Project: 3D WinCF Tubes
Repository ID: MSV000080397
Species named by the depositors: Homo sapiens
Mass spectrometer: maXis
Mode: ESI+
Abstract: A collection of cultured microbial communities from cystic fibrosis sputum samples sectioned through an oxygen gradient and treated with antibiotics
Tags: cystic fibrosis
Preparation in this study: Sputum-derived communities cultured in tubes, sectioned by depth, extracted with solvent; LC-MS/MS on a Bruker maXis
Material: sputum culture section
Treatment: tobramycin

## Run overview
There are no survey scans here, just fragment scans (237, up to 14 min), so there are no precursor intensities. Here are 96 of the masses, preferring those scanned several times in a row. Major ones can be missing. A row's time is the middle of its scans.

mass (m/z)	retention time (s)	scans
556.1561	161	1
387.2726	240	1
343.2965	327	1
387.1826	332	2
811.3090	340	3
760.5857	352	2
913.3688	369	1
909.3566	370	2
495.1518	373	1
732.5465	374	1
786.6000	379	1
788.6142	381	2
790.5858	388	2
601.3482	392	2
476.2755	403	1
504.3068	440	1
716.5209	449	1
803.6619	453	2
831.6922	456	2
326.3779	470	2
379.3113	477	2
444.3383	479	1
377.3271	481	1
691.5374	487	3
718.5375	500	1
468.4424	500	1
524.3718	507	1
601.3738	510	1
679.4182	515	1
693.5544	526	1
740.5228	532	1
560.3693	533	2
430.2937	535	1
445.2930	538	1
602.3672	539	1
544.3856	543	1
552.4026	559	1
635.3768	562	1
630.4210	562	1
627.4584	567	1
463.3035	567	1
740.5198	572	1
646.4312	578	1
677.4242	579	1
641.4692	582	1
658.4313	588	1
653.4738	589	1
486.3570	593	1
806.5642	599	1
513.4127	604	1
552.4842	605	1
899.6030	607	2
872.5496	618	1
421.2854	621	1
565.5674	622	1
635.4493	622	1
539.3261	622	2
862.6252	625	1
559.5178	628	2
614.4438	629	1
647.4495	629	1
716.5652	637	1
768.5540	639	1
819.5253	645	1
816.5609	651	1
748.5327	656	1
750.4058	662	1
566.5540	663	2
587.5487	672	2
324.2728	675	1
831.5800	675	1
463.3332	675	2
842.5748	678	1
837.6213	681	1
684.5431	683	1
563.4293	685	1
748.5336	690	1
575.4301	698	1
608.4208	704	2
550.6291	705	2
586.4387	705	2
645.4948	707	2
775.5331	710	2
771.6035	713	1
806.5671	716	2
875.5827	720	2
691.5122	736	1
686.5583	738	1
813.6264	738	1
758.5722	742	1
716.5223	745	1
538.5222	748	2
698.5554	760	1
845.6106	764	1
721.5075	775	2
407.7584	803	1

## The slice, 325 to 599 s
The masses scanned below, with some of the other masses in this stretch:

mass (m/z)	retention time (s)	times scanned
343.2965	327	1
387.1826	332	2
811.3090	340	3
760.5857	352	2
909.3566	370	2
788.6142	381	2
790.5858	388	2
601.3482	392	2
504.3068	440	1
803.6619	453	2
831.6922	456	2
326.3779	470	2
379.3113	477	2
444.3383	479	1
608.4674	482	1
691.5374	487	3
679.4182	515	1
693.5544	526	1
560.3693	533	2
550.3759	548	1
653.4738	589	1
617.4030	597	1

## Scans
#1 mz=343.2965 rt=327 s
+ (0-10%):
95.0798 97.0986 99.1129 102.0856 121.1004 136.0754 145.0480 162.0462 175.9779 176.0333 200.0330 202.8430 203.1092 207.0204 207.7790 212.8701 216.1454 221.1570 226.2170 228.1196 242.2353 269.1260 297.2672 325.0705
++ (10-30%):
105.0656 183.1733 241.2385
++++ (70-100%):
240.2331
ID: Composition C19H39N2O3+; not identified further. Confidence 0.97.
Peak formulas, by exact mass:
105.0656 C3H9N2O2+
121.1004 C9H13+
136.0754 C8H10NO+
183.1733 C12H23O+
240.2331 C15H30NO+

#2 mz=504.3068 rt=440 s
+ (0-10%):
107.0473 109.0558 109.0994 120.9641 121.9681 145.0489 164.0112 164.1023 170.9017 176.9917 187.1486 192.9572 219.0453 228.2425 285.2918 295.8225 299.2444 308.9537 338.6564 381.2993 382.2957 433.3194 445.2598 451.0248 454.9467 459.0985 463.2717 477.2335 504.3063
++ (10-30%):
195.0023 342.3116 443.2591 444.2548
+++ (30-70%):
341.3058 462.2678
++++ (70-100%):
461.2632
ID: Composition C23H48NNaO7P+; not identified further. Confidence 1.00. Likely class: Glycerophospholipids.
Peak formulas, by exact mass:
107.0473 C5H8NaO+
145.0489 C6H9O4+
195.0023 C3H9NaO6P+
341.3058 C21H41O3+
461.2632 C21H43NaO7P+ (C2H5N lost)
504.3063 C23H48NNaO7P+ precursor

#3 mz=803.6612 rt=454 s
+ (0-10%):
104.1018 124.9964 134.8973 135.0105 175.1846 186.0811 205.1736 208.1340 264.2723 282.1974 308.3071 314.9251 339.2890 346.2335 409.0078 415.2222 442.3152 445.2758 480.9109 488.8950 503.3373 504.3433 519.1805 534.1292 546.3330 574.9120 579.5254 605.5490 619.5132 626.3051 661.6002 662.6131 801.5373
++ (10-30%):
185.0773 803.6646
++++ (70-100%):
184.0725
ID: Composition C45H92N2O7P+; not identified further. Confidence 0.97. Likely class: Glycerophospholipids.
Peak formulas, by exact mass:
124.9964 C4HN2O3+
208.1340 C12H18NO2+
504.3433 C26H51NO6P+
619.5132 C34H72N2O5P+
662.6131 C39H85NO4P+
803.6646 C45H92N2O7P+ precursor

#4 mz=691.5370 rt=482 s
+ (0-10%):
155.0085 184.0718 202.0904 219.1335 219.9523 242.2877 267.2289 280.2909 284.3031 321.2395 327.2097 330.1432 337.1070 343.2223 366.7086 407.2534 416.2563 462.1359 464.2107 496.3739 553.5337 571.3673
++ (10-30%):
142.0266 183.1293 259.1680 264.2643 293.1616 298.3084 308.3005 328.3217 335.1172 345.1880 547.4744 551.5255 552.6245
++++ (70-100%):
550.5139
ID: Formula candidates: C37H76N2O7P+ 0.24. Precursor loses C2H8NO4P to 550.5139.

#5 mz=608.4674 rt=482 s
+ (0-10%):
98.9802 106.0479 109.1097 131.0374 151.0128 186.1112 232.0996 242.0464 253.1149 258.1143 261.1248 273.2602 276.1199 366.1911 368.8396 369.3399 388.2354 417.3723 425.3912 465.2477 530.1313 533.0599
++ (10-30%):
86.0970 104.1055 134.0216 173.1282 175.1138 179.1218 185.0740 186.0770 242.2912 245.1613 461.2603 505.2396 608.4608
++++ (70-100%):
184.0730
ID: LPC 24:0, C32H66NO7P, [M+H]+; lysophosphatidylcholine by its class-specific fragments.
Peak formulas, by exact mass:
86.0970 C5H12N+
104.1055 C5H14NO+
186.1112 C9H16NO3+
608.4608 C32H67NO7P+ precursor

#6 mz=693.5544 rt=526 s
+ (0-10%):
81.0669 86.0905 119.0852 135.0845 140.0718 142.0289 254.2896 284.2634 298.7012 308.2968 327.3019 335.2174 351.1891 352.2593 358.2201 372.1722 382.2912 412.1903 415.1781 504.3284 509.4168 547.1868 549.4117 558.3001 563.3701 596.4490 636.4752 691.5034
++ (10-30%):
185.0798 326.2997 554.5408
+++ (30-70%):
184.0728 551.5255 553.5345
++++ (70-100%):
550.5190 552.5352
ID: Composition C37H78N2O7P+; not identified further. Confidence 0.95. Likely class: Organic phosphoric acids and derivatives. A better scan would help confirm this.
Peak formulas, by exact mass:
119.0852 C9H11+
185.0798 C9H13O4+
550.5190 C35H68NO3+
552.5352 C35H70NO3+

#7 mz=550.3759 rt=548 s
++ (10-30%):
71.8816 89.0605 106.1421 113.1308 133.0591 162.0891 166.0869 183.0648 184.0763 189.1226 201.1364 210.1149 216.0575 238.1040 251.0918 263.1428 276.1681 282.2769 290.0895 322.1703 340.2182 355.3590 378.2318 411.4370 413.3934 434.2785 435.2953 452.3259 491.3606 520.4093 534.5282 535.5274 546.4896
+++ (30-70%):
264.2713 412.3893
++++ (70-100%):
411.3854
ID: By mass alone: 113.1308 C8H17+, 89.0605 C4H9O2+.

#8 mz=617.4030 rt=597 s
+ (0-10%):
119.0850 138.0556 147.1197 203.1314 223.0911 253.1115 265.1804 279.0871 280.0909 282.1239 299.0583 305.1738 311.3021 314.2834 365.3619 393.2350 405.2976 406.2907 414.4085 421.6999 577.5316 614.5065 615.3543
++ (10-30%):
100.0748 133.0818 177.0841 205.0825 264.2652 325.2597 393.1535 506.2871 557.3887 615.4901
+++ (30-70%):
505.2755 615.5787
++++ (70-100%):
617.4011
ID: By mass alone: 138.0556 C7H8NO2+, 119.0850 C9H11+.

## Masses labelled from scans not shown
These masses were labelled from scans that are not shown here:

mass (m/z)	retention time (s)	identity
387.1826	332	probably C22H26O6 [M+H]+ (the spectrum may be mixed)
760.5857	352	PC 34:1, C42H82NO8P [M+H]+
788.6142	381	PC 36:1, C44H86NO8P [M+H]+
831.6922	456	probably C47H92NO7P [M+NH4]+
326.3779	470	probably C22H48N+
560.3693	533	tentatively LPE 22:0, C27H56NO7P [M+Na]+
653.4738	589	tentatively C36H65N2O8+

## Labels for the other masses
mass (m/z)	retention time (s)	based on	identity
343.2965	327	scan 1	C19H39N2O3+
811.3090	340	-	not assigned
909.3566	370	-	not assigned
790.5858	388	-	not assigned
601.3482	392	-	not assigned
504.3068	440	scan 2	C23H48NNaO7P+
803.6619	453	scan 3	C45H92N2O7P+
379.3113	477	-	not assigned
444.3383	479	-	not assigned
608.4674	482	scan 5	LPC 24:0, C32H66NO7P [M+H]+
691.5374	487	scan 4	not assigned
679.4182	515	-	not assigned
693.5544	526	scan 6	probably C37H78N2O7P+
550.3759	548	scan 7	not assigned
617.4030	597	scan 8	not assigned